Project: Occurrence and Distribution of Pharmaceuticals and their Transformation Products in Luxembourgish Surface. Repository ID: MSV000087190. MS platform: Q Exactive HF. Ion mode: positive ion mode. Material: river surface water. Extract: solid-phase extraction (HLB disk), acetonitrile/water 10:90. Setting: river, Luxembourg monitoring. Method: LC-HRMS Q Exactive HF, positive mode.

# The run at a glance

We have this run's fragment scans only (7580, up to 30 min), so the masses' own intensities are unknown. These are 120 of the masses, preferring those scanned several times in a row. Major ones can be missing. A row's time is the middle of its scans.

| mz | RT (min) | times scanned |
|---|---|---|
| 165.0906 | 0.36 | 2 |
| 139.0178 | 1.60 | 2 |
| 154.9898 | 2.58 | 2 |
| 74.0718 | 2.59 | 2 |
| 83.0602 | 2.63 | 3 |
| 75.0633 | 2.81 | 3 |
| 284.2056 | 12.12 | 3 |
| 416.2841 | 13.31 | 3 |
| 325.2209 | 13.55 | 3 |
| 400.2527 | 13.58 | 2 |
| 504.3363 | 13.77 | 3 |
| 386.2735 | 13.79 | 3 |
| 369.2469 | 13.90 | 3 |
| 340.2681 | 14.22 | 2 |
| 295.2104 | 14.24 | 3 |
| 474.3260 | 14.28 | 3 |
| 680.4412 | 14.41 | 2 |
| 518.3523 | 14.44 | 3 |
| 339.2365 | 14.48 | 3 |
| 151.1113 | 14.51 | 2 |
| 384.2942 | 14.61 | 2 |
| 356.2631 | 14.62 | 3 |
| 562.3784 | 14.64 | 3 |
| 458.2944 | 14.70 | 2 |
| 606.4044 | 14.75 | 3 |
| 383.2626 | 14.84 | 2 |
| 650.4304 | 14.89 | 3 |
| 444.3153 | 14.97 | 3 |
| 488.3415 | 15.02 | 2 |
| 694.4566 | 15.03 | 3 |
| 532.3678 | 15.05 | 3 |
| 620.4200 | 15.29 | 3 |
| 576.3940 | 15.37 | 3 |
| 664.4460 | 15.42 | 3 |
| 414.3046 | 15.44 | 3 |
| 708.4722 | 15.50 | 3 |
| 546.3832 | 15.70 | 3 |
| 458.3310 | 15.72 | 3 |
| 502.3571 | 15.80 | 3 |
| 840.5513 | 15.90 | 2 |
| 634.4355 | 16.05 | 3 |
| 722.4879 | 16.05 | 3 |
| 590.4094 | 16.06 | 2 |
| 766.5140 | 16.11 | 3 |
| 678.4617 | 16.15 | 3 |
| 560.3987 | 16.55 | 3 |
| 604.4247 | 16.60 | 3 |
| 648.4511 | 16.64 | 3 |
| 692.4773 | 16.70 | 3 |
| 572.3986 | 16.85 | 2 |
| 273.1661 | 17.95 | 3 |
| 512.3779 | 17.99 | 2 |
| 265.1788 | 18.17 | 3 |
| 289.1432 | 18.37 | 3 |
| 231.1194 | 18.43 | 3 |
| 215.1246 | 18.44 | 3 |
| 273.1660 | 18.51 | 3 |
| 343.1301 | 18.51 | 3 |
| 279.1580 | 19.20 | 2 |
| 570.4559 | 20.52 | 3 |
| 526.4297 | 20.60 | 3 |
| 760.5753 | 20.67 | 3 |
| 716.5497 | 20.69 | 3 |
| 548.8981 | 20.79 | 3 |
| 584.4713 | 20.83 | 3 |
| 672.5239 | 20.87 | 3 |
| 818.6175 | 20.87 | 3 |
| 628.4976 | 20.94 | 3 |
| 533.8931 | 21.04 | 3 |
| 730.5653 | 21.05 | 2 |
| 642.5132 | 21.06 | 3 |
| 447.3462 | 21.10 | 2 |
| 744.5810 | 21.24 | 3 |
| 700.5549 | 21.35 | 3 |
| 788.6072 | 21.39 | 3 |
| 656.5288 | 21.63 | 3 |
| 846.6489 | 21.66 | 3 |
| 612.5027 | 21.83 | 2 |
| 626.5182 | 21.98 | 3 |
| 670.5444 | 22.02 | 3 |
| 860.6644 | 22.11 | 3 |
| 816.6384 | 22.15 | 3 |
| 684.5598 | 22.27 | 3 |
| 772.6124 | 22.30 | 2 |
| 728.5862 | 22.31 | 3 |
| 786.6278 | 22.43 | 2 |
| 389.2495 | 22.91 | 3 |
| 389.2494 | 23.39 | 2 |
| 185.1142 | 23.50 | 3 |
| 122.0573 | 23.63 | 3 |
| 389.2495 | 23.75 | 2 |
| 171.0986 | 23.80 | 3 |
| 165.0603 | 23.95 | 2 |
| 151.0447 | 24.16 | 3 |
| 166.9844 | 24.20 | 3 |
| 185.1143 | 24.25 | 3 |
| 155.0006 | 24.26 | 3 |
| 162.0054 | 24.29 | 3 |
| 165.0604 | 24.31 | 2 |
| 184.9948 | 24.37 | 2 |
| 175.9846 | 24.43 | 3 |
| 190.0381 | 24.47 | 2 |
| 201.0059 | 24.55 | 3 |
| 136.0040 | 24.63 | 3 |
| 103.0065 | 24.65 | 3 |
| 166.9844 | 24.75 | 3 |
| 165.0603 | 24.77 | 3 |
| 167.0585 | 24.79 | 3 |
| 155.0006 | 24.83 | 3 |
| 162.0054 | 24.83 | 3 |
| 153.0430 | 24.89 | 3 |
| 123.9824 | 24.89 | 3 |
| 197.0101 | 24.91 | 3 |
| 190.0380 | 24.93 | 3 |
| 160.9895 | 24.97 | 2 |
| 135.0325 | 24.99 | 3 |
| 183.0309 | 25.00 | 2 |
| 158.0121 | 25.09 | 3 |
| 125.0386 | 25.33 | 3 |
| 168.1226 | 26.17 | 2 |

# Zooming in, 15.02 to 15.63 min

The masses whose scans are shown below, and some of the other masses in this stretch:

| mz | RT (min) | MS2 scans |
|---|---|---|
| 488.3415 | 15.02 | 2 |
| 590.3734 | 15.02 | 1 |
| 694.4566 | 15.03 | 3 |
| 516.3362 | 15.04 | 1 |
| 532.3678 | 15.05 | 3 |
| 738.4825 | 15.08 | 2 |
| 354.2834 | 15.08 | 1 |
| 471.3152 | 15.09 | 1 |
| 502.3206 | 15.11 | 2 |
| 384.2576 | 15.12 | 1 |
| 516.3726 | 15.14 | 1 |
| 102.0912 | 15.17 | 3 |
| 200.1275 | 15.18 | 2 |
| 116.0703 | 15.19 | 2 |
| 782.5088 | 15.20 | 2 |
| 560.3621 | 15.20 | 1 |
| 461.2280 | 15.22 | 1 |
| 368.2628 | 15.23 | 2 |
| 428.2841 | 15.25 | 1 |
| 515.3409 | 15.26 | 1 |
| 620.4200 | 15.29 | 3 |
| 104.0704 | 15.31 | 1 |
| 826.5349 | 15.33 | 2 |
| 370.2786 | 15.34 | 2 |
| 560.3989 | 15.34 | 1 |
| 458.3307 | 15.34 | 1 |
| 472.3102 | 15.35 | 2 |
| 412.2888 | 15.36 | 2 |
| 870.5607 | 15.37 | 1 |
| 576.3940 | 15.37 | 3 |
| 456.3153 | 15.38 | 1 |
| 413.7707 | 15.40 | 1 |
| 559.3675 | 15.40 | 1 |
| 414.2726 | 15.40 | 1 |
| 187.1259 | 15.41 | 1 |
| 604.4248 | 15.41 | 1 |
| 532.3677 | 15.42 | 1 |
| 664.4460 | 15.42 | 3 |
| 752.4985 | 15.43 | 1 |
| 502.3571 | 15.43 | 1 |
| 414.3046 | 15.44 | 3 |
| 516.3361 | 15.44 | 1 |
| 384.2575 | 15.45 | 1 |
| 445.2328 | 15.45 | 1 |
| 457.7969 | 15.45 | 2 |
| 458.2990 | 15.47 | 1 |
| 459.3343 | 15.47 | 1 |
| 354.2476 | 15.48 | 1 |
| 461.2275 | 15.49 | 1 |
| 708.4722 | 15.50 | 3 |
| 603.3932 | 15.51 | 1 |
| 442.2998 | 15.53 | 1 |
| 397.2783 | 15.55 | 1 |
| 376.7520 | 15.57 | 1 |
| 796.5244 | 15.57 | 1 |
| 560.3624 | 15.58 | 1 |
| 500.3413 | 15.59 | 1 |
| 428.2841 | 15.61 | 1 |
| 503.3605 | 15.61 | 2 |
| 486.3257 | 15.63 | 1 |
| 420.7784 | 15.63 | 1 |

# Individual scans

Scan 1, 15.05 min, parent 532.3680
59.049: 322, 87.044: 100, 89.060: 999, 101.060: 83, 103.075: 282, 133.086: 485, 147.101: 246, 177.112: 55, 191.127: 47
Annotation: Likely formula C24H50O11 ([M+NH4]+, ion C24H54NO11+). Estimated probability 0.90. Class: Organooxygen compounds.
Ranked candidates for C24H50O11 [M+NH4]+: COCCOCCOCCOCCOCCOCCOCCOCCOCCOCCOC(C)C, p=0.17 | something else, p=0.83
Annotated peaks: 191.127 C9H19O4+ | 177.112 C8H17O4+ | 147.101 C7H15O3+ | 133.086 C6H13O3+ | 103.075 C5H11O2+ | 101.060 C5H9O2+ | 89.060 C4H9O2+ | 87.044 C4H7O2+ | 59.049 C3H7O+

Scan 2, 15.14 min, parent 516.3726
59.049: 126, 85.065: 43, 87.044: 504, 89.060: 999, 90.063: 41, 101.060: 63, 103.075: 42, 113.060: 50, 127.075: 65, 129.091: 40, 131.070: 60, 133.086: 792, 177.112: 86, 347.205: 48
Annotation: Likely formula C24H50O10 ([M+NH4]+, ion C24H54NO10+). Estimated probability 0.79.
Annotated peaks: 177.112 C8H17O4+ | 133.086 C6H13O3+ | 131.070 C6H11O3+ | 129.091 C7H13O2+ | 127.075 C7H11O2+ | 113.060 C6H9O2+ | 103.075 C5H11O2+ | 101.060 C5H9O2+ | 89.060 C4H9O2+ | 87.044 C4H7O2+ | 85.065 C5H9O+ | 59.049 C3H7O+

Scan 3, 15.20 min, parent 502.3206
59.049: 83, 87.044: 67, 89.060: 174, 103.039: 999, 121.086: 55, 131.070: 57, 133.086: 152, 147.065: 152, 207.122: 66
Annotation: Likely formula C22H44O11 ([M+NH4]+, ion C22H48NO11+). Estimated probability 0.99.
Ranked candidates for C22H44O11 [M+NH4]+: CC(C)(C)OC(=O)COCCOCCOCCOCCOCCOCCOCCOCCO, p=0.34 | COCCOCCOCCOCCOCCOCCOCCOCCOCC(=O)OC(C)C (in silico), p=0.06 | something else, p=0.60
Annotated peaks: 207.122 C9H19O5+ | 147.065 C6H11O4+ | 133.086 C6H13O3+ | 131.070 C6H11O3+ | 121.086 C5H13O3+ | 103.039 C4H7O3+ | 89.060 C4H9O2+ | 87.044 C4H7O2+ | 59.049 C3H7O+

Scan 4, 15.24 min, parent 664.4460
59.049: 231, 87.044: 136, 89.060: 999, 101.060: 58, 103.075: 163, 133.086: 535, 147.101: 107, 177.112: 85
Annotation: Likely formula C30H62O14 ([M+NH4]+, ion C30H66NO14+). Estimated probability 0.97. Class: Organooxygen compounds.
Annotated peaks: 177.112 C8H17O4+ | 147.101 C7H15O3+ | 133.086 C6H13O3+ | 103.075 C5H11O2+ | 101.060 C5H9O2+ | 89.060 C4H9O2+ | 87.044 C4H7O2+ | 59.049 C3H7O+

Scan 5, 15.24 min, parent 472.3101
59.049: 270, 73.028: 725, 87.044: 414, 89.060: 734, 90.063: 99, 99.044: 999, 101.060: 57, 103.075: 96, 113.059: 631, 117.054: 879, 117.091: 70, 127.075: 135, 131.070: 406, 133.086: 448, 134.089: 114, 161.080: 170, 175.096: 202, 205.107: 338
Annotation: Likely formula C21H42O10 ([M+NH4]+, ion C21H46NO10+). Estimated probability 0.98.
Ranked candidates for C21H42O10 [M+NH4]+: CC(C)(C)OC(=O)CCOCCOCCOCCOCCOCCOCCOCCO, p=0.26 | something else, p=0.74
Annotated peaks: 205.107 C9H17O5+ | 175.096 C8H15O4+ | 161.080 C7H13O4+ | 133.086 C6H13O3+ | 131.070 C6H11O3+ | 127.075 C7H11O2+ | 117.091 C6H13O2+ | 117.054 C5H9O3+ | 113.059 C6H9O2+ | 103.075 C5H11O2+ | 101.060 C5H9O2+ | 99.044 C5H7O2+ | 89.060 C4H9O2+ | 87.044 C4H7O2+ | 73.028 C3H5O2+ | 59.049 C3H7O+

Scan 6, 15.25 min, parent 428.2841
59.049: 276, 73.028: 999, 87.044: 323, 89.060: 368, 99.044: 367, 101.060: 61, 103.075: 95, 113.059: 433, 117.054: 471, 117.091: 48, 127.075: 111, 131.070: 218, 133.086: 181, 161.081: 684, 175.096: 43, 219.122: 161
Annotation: Likely formula C19H38O9 ([M+NH4]+, ion C19H42NO9+). Estimated probability 0.98.
Ranked candidates for C19H38O9 [M+NH4]+: CC(C)(C)OC(=O)CCOCCOCCOCCOCCOCCOCCO, p=0.22 | something else, p=0.78
Annotated peaks: 219.122 C10H19O5+ | 175.096 C8H15O4+ | 161.081 C7H13O4+ | 133.086 C6H13O3+ | 131.070 C6H11O3+ | 127.075 C7H11O2+ | 117.091 C6H13O2+ | 117.054 C5H9O3+ | 113.059 C6H9O2+ | 103.075 C5H11O2+ | 101.060 C5H9O2+ | 99.044 C5H7O2+ | 89.060 C4H9O2+ | 87.044 C4H7O2+ | 73.028 C3H5O2+ | 59.049 C3H7O+

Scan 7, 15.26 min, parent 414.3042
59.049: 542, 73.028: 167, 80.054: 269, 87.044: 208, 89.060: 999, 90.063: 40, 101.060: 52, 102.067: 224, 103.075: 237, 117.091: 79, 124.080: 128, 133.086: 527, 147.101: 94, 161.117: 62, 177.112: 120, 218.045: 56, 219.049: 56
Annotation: Likely formula C19H40O8 ([M+NH4]+, ion C19H44NO8+). Estimated probability 0.89.
Ranked candidates for C19H40O8 [M+NH4]+: CC(CO)OCC(C)OCC(C)OCC(C)OCC(C)OCCOCCO (in silico), p=0.08 | CC(O)COC(C)COC(C)COC(C)COC(C)COCCOCCO (in silico), p=0.03 | something else, p=0.89
Annotated peaks: 177.112 C8H17O4+ | 161.117 C8H17O3+ | 147.101 C7H15O3+ | 133.086 C6H13O3+ | 117.091 C6H13O2+ | 103.075 C5H11O2+ | 101.060 C5H9O2+ | 89.060 C4H9O2+ | 87.044 C4H7O2+ | 73.028 C3H5O2+ | 59.049 C3H7O+

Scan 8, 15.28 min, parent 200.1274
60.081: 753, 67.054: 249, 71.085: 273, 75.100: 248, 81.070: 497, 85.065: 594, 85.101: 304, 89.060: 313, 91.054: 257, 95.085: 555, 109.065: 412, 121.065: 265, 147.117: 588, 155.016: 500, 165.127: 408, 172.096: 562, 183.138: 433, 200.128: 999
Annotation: Ion formula C10H18NO3+; adduct and structure open. Estimated probability 1.00.
Annotated peaks: 200.128 precursor | 172.096 C8H14NO3+ (C2H4 lost) | 121.065 C8H9O+ | 109.065 C7H9O+ (C3H9NO2 lost) | 95.085 C7H11+ | 91.054 C7H7+ | 89.060 C4H9O2+ | 85.101 C6H13+ | 85.065 C5H9O+ | 81.070 C6H9+ | 71.085 C5H11+ | 67.054 C5H7+ | 60.081 C3H10N+

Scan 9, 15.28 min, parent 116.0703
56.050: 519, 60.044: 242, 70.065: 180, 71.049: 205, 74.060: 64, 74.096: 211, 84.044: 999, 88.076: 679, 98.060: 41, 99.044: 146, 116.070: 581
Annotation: Ion formula C5H10NO2+; adduct and structure open. Estimated probability 1.00.
Annotated peaks: 116.070 precursor | 99.044 C5H7O2+ (NH3 lost) | 98.060 C5H8NO+ (H2O lost) | 88.076 C4H10NO+ (CO lost) | 84.044 C4H6NO+ (CH4O lost) | 74.060 C3H8NO+ (C2H2O lost) | 71.049 C4H7O+ (CH3NO lost) | 70.065 C4H8N+ (CH2O2 lost) | 60.044 C2H6NO+ (C3H4O lost) | 56.050 C3H6N+ (C2H4O2 lost)

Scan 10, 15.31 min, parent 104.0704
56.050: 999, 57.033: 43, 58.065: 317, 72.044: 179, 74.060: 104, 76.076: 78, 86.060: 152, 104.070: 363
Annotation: Ion formula C4H10NO2+; adduct and structure open. Estimated probability 1.00.
Annotated peaks: 104.070 precursor | 86.060 C4H8NO+ (H2O lost) | 76.076 C3H10NO+ (CO lost) | 74.060 C3H8NO+ (CH2O lost) | 72.044 C3H6NO+ (CH4O lost) | 58.065 C3H8N+ (CH2O2 lost) | 57.033 C3H5O+ (CH5NO lost) | 56.050 C3H6N+ (CH4O2 lost)

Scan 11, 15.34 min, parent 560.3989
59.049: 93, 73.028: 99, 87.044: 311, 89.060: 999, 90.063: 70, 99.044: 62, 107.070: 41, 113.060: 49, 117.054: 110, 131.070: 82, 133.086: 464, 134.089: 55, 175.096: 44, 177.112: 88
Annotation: Likely formula C26H54O11 ([M+NH4]+, ion C26H58NO11+). Estimated probability 0.75.
Ranked candidates for C26H54O11 [M+NH4]+: CC(CO)OCC(C)OCC(C)OCC(C)OCC(C)OCC(C)OCCOCCOCCOCCO (in silico), p=0.12 | CC(O)COC(C)COC(C)COC(C)COC(C)COC(C)COCCOCCOCCOCCO (in silico), p=0.04 | something else, p=0.84
Annotated peaks: 177.112 C8H17O4+ | 175.096 C8H15O4+ | 133.086 C6H13O3+ | 131.070 C6H11O3+ | 117.054 C5H9O3+ | 113.060 C6H9O2+ | 107.070 C4H11O3+ | 99.044 C5H7O2+ | 89.060 C4H9O2+ | 87.044 C4H7O2+ | 73.028 C3H5O2+ | 59.049 C3H7O+

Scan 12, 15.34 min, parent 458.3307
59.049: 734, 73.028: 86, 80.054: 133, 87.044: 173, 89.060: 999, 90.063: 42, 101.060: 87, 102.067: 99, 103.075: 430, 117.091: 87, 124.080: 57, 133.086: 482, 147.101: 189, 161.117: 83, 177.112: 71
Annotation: Likely formula C21H44O9 ([M+NH4]+, ion C21H48NO9+). Estimated probability 0.90.
Ranked candidates for C21H44O9 [M+NH4]+: CC(CO)OCC(C)OCC(C)OCC(C)OCC(C)OCCOCCOCCO (in silico), p=0.09 | CC(O)COC(C)COC(C)COC(C)COC(C)COCCOCCOCCO (in silico), p=0.04 | something else, p=0.87
Annotated peaks: 177.112 C8H17O4+ | 161.117 C8H17O3+ | 147.101 C7H15O3+ | 133.086 C6H13O3+ | 117.091 C6H13O2+ | 103.075 C5H11O2+ | 101.060 C5H9O2+ | 89.060 C4H9O2+ | 87.044 C4H7O2+ | 73.028 C3H5O2+ | 59.049 C3H7O+

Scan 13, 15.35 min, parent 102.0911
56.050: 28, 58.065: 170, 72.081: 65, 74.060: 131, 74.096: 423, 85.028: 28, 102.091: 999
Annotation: Ion formula C5H12NO+; adduct and structure open. Estimated probability 1.00.
Annotated peaks: 102.091 precursor | 74.096 C4H12N+ (CO lost) | 74.060 C3H8NO+ (C2H4 lost) | 72.081 C4H10N+ (CH2O lost) | 58.065 C3H8N+ (C2H4O lost) | 56.050 C3H6N+ (C2H6O lost)

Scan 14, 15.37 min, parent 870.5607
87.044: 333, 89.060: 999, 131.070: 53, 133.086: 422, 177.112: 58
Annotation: Best ion formula, uncertain: C39H84NO19+. Estimated probability 0.51. Class: Organooxygen compounds.
Ranked candidates for C39H80O19 [M+NH4]+: CCCOCCOCCOCCOCCOCCOCCOCCOCCOCCOCCOCCOCCOCCOCCOCCOCCOCCOCCO, p=0.09 | COCCOCCOCCOCCOCC(CCOCCOCCOCCOCCO)(CCOCCOCCOCCOCCO)COCCOCCOCCOC, p=0.04 | something else, p=0.87
Annotated peaks: 177.112 C8H17O4+ | 133.086 C6H13O3+ | 131.070 C6H11O3+ | 89.060 C4H9O2+ | 87.044 C4H7O2+

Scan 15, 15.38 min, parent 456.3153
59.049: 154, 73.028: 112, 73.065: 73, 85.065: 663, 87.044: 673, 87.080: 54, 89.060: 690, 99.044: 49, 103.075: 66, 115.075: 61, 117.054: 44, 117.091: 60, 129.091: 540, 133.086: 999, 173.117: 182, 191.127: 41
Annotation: Likely formula C21H42O9 ([M+NH4]+, ion C21H46NO9+). Estimated probability 0.99. Class: Organooxygen compounds.
Annotated peaks: 191.127 C9H19O4+ | 173.117 C9H17O3+ | 133.086 C6H13O3+ | 129.091 C7H13O2+ | 117.091 C6H13O2+ | 117.054 C5H9O3+ | 115.075 C6H11O2+ | 103.075 C5H11O2+ | 99.044 C5H7O2+ | 89.060 C4H9O2+ | 87.080 C5H11O+ | 87.044 C4H7O2+ | 85.065 C5H9O+ | 73.065 C4H9O+ | 73.028 C3H5O2+ | 59.049 C3H7O+

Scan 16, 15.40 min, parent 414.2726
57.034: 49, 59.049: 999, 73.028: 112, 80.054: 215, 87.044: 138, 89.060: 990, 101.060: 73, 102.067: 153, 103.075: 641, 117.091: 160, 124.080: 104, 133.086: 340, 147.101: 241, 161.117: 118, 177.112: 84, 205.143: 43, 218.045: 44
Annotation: Fragments with one fitting formula: 89.060 C4H9O2+, 87.044 C4H7O2+, 73.028 C3H5O2+, 59.049 C3H7O+. Commonly read as 89.060 (polyethylene glycol unit), though other structures fit. Formula: undetermined. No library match.

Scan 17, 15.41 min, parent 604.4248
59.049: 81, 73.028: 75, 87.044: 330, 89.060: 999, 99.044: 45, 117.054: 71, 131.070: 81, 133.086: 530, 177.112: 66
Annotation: Likely formula C28H58O12 ([M+NH4]+, ion C28H62NO12+). Estimated probability 0.84.
Annotated peaks: 177.112 C8H17O4+ | 133.086 C6H13O3+ | 131.070 C6H11O3+ | 117.054 C5H9O3+ | 99.044 C5H7O2+ | 89.060 C4H9O2+ | 87.044 C4H7O2+ | 73.028 C3H5O2+ | 59.049 C3H7O+

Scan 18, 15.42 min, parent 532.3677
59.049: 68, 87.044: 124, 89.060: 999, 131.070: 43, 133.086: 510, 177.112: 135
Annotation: Likely formula C24H50O11 ([M+NH4]+, ion C24H54NO11+). Estimated probability 0.96. Class: Organooxygen compounds.
Ranked candidates for C24H50O11 [M+NH4]+: CC(CO)OCC(C)OCC(C)OCC(C)OCCOCCOCCOCCOCCOCCO (in silico), p=0.08 | CCCCOCCOCCOCCOCCOCCOCCOCCOCCOCCOCCO, p=0.08 | CCC(C)OCCOCCOCCOCCOCCOCCOCCOCCOCCOCCO, p=0.04 | something else, p=0.80
Annotated peaks: 177.112 C8H17O4+ | 133.086 C6H13O3+ | 131.070 C6H11O3+ | 89.060 C4H9O2+ | 87.044 C4H7O2+ | 59.049 C3H7O+

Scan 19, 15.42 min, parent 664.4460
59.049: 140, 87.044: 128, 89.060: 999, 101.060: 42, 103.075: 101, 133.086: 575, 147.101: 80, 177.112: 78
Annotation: Likely formula C30H62O14 ([M+NH4]+, ion C30H66NO14+). Estimated probability 0.97. Class: Organooxygen compounds.
Annotated peaks: 177.112 C8H17O4+ | 147.101 C7H15O3+ | 133.086 C6H13O3+ | 103.075 C5H11O2+ | 101.060 C5H9O2+ | 89.060 C4H9O2+ | 87.044 C4H7O2+ | 59.049 C3H7O+

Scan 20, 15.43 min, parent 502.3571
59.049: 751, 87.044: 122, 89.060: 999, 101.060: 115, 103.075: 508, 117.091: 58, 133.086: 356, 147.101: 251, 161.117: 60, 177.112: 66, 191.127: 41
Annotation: Likely formula C23H48O10 ([M+NH4]+, ion C23H52NO10+). Estimated probability 0.97.
Ranked candidates for C23H48O10 [M+NH4]+: CCCCOCCOCCOCCOCCOCCOCCOCCOCCOCCOC, p=0.20 | something else, p=0.80
Annotated peaks: 191.127 C9H19O4+ | 177.112 C8H17O4+ | 161.117 C8H17O3+ | 147.101 C7H15O3+ | 133.086 C6H13O3+ | 117.091 C6H13O2+ | 103.075 C5H11O2+ | 101.060 C5H9O2+ | 89.060 C4H9O2+ | 87.044 C4H7O2+ | 59.049 C3H7O+

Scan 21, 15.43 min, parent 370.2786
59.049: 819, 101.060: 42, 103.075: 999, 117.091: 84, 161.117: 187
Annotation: Likely formula C17H36O7 ([M+NH4]+, ion C17H40NO7+). Estimated probability 0.99. Class: Organooxygen compounds.
Ranked candidates for C17H36O7 [M+NH4]+: CC(O)COC(C)COC(C)COC(C)COC(C)COCCO (in silico), p=0.10 | CC(CO)OCC(C)OCC(C)OCC(C)OCC(C)OCCO (in silico), p=0.03 | something else, p=0.87
Annotated peaks: 161.117 C8H17O3+ | 117.091 C6H13O2+ | 103.075 C5H11O2+ | 101.060 C5H9O2+ | 59.049 C3H7O+

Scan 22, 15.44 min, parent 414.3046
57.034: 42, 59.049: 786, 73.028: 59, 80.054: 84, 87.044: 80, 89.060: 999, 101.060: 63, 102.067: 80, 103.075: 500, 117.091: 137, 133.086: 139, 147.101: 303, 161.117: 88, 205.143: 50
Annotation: Likely formula C19H40O8 ([M+NH4]+, ion C19H44NO8+). Estimated probability 0.97. Class: Organooxygen compounds.
Ranked candidates for C19H40O8 [M+NH4]+: CC(CO)OCC(C)OCC(C)OCC(C)OCC(C)OCCOCCO (in silico), p=0.08 | CC(O)COC(C)COC(C)COC(C)COC(C)COCCOCCO (in silico), p=0.03 | something else, p=0.89
Annotated peaks: 205.143 C10H21O4+ | 161.117 C8H17O3+ | 147.101 C7H15O3+ | 133.086 C6H13O3+ | 117.091 C6H13O2+ | 103.075 C5H11O2+ | 101.060 C5H9O2+ | 89.060 C4H9O2+ | 87.044 C4H7O2+ | 73.028 C3H5O2+ | 59.049 C3H7O+ | 57.034 C3H5O+

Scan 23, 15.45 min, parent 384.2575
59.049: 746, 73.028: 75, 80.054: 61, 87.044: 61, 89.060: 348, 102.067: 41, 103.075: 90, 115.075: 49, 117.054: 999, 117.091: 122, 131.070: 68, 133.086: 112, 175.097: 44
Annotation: Likely formula C17H34O8 ([M+NH4]+, ion C17H38NO8+). Estimated probability 0.96. Class: Carboxylic acids and derivatives.
Annotated peaks: 175.097 C8H15O4+ | 133.086 C6H13O3+ | 131.070 C6H11O3+ | 117.091 C6H13O2+ | 117.054 C5H9O3+ | 115.075 C6H11O2+ | 103.075 C5H11O2+ | 89.060 C4H9O2+ | 87.044 C4H7O2+ | 73.028 C3H5O2+ | 59.049 C3H7O+

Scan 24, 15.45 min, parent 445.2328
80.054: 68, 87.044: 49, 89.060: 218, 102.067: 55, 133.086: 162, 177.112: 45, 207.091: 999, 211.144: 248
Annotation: Ion formula C25H29N6O2+; adduct and structure open. Estimated probability 0.99. Class: Benzene and substituted derivatives.
Annotated peaks: 211.144 C11H19N2O2+ | 207.091 C14H11N2+ | 87.044 C4H7O2+

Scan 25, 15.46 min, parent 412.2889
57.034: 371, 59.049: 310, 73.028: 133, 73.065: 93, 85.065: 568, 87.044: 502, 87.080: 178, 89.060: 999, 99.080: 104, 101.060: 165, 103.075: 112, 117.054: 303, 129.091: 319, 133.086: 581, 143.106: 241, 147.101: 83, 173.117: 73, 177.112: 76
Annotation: Likely formula C19H38O8 ([M+NH4]+, ion C19H42NO8+). Estimated probability 0.97.
Annotated peaks: 177.112 C8H17O4+ | 173.117 C9H17O3+ | 147.101 C7H15O3+ | 143.106 C8H15O2+ | 133.086 C6H13O3+ | 129.091 C7H13O2+ | 117.054 C5H9O3+ | 103.075 C5H11O2+ | 101.060 C5H9O2+ | 99.080 C6H11O+ | 89.060 C4H9O2+ | 87.080 C5H11O+ | 87.044 C4H7O2+ | 85.065 C5H9O+ | 73.065 C4H9O+ | 73.028 C3H5O2+ | 59.049 C3H7O+ | 57.034 C3H5O+

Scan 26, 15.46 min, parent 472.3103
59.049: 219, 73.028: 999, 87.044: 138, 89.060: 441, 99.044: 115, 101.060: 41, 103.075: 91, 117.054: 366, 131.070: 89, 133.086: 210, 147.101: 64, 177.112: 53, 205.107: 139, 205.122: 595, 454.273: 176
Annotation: Likely formula C21H42O10 ([M+NH4]+, ion C21H46NO10+). Estimated probability 0.97.
Annotated peaks: 205.122 C13H17O2+ | 205.107 C9H17O5+ | 177.112 C8H17O4+ | 147.101 C7H15O3+ | 133.086 C6H13O3+ | 131.070 C6H11O3+ | 117.054 C5H9O3+ | 103.075 C5H11O2+ | 101.060 C5H9O2+ | 99.044 C5H7O2+ | 89.060 C4H9O2+ | 87.044 C4H7O2+ | 73.028 C3H5O2+ | 59.049 C3H7O+

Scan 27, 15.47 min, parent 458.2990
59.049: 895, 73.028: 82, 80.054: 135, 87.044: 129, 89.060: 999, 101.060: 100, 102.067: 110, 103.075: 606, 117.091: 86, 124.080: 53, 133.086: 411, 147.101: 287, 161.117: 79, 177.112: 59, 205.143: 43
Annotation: Fragments with one fitting formula: 89.060 C4H9O2+, 87.044 C4H7O2+, 73.028 C3H5O2+, 59.049 C3H7O+. Commonly read as 89.060 (polyethylene glycol unit), though other structures fit. Formula: undetermined. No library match.

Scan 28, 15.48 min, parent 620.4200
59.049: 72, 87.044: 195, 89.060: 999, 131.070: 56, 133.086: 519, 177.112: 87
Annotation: Likely formula C28H58O13 ([M+NH4]+, ion C28H62NO13+). Estimated probability 0.95. Class: Organooxygen compounds.
Annotated peaks: 177.112 C8H17O4+ | 133.086 C6H13O3+ | 131.070 C6H11O3+ | 89.060 C4H9O2+ | 87.044 C4H7O2+ | 59.049 C3H7O+

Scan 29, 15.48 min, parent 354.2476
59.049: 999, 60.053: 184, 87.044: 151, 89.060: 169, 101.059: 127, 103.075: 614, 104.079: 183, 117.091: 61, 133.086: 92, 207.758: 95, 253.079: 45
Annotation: Best ion formula, uncertain: C16H36NO7+. Estimated probability 0.83.
Annotated peaks: 133.086 C6H13O3+ | 117.091 C6H13O2+ | 103.075 C5H11O2+ | 101.059 C5H9O2+ | 89.060 C4H9O2+ | 87.044 C4H7O2+ | 59.049 C3H7O+

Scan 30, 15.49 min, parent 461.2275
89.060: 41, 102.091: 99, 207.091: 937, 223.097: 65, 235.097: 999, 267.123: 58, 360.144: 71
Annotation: Likely formula C25H28N6O3 ([M+H]+, ion C25H29N6O3+). Estimated probability 0.97. Class: Benzene and substituted derivatives.
Annotated peaks: 360.144 C20H18N5O2+ | 267.123 C15H15N4O+ | 235.097 C14H11N4+ | 223.097 C13H11N4+ | 207.091 C14H11N2+ | 102.091 C5H12NO+

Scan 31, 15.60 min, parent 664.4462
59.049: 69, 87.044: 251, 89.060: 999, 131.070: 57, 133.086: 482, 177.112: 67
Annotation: Likely formula C30H62O14 ([M+NH4]+, ion C30H66NO14+). Estimated probability 0.97. Class: Organooxygen compounds.
Annotated peaks: 177.112 C8H17O4+ | 133.086 C6H13O3+ | 131.070 C6H11O3+ | 89.060 C4H9O2+ | 87.044 C4H7O2+ | 59.049 C3H7O+

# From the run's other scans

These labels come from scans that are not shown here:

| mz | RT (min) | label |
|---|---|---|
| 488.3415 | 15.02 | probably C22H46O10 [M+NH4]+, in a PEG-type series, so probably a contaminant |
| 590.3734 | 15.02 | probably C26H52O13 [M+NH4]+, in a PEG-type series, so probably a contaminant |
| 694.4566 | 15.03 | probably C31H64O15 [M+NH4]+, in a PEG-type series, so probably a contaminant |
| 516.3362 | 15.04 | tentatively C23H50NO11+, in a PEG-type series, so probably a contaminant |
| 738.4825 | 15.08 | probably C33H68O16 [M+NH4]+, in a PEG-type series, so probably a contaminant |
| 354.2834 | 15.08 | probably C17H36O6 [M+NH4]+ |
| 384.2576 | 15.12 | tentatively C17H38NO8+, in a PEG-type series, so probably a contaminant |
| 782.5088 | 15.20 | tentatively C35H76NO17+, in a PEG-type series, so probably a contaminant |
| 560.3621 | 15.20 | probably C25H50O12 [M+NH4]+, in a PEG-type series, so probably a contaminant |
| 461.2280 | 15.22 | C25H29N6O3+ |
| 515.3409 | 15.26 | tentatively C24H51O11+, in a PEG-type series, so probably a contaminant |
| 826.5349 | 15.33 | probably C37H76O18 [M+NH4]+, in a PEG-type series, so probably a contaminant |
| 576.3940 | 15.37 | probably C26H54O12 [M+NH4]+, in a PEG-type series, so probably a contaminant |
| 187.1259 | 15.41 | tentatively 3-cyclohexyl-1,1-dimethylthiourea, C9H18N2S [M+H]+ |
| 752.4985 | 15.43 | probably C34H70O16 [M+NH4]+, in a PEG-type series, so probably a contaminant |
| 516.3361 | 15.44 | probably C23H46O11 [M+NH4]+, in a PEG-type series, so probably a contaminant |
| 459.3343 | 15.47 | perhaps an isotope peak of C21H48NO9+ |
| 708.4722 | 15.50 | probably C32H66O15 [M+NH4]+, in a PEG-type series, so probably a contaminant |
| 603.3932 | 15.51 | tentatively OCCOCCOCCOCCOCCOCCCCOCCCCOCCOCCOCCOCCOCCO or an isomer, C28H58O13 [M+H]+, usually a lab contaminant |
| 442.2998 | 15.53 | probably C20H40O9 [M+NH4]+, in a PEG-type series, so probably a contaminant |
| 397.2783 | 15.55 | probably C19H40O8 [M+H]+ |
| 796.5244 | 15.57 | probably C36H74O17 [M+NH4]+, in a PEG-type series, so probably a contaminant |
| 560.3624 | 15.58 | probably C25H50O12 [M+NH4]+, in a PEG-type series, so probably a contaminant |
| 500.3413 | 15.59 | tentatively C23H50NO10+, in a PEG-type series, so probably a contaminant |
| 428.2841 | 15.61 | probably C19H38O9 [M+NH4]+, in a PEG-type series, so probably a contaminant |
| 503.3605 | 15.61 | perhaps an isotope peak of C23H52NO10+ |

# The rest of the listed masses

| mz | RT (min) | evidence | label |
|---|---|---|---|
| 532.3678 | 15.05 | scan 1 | probably C24H50O11 [M+NH4]+, in a PEG-type series, so probably a contaminant |
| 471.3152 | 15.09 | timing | probably [M+H]+ of the molecule that gives 488.3415 (C22H46O10), in a PEG-type series, so probably a contaminant |
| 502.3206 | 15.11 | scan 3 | probably C22H44O11 [M+NH4]+, in a PEG-type series, so probably a contaminant |
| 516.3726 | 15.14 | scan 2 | probably C24H50O10 [M+NH4]+, in a PEG-type series, so probably a contaminant |
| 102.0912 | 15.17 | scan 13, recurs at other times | C5H12NO+ (perhaps background, or a peak's tail) |
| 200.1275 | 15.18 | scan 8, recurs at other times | C10H18NO3+ (perhaps background, or a peak's tail) |
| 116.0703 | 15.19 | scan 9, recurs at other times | C5H10NO2+ (perhaps background, or a peak's tail) |
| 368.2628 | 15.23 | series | likely a PEG-type polymer or detergent, in a series 44.026 Da apart in neutral mass |
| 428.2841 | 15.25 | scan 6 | probably C19H38O9 [M+NH4]+, in a PEG-type series, so probably a contaminant |
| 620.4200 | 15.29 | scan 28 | probably C28H58O13 [M+NH4]+, in a PEG-type series, so probably a contaminant |
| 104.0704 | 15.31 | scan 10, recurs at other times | C4H10NO2+ (perhaps background, or a peak's tail) |
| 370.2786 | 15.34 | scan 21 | probably C17H36O7 [M+NH4]+, in a PEG-type series, so probably a contaminant |
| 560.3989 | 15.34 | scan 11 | probably C26H54O11 [M+NH4]+, in a PEG-type series, so probably a contaminant |
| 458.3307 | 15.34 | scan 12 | probably C21H44O9 [M+NH4]+, in a PEG-type series, so probably a contaminant |
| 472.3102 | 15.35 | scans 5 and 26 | probably C21H42O10 [M+NH4]+, in a PEG-type series, so probably a contaminant |
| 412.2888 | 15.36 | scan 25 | probably C19H38O8 [M+NH4]+, in a PEG-type series, so probably a contaminant |
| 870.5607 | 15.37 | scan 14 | tentatively C39H84NO19+, in a PEG-type series, so probably a contaminant |
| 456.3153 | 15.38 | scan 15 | probably C21H42O9 [M+NH4]+, in a PEG-type series, so probably a contaminant |
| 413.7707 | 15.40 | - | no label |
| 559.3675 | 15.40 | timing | probably [M+H]+ of the molecule that gives 576.3940 (C26H54O12), in a PEG-type series, so probably a contaminant |
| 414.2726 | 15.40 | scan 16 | no label |
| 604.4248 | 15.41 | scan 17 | probably C28H58O12 [M+NH4]+, in a PEG-type series, so probably a contaminant |
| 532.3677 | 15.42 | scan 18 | probably C24H50O11 [M+NH4]+, in a PEG-type series, so probably a contaminant |
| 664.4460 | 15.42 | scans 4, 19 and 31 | probably C30H62O14 [M+NH4]+, in a PEG-type series, so probably a contaminant |
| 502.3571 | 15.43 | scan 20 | probably C23H48O10 [M+NH4]+, in a PEG-type series, so probably a contaminant |
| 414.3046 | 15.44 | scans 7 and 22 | probably C19H40O8 [M+NH4]+, in a PEG-type series, so probably a contaminant |
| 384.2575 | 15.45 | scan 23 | probably C17H34O8 [M+NH4]+, in a PEG-type series, so probably a contaminant |
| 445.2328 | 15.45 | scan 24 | C25H29N6O2+ |
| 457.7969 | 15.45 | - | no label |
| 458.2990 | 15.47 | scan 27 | no label |
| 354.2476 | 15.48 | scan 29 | tentatively C16H36NO7+, in a PEG-type series, so probably a contaminant |
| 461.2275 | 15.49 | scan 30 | probably C25H28N6O3 [M+H]+ |
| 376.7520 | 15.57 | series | likely a PEG-type polymer or detergent, in a series 44.026 Da apart in neutral mass |
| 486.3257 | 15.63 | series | likely a PEG-type polymer or detergent, in a series 44.026 Da apart in neutral mass |
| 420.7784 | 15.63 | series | likely a PEG-type polymer or detergent, in a series 44.026 Da apart in neutral mass |

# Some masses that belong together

- At 15.02 min, 2 masses probably come from one molecule, C22H46O10, in a PEG-type series, so probably a contaminant: 488.3415 [M+NH4]+ and 471.3152 [M+H]+.
- At 15.37 min, 2 masses probably come from one molecule, C26H54O12, in a PEG-type series, so probably a contaminant: 576.3940 [M+NH4]+ and 559.3675 [M+H]+.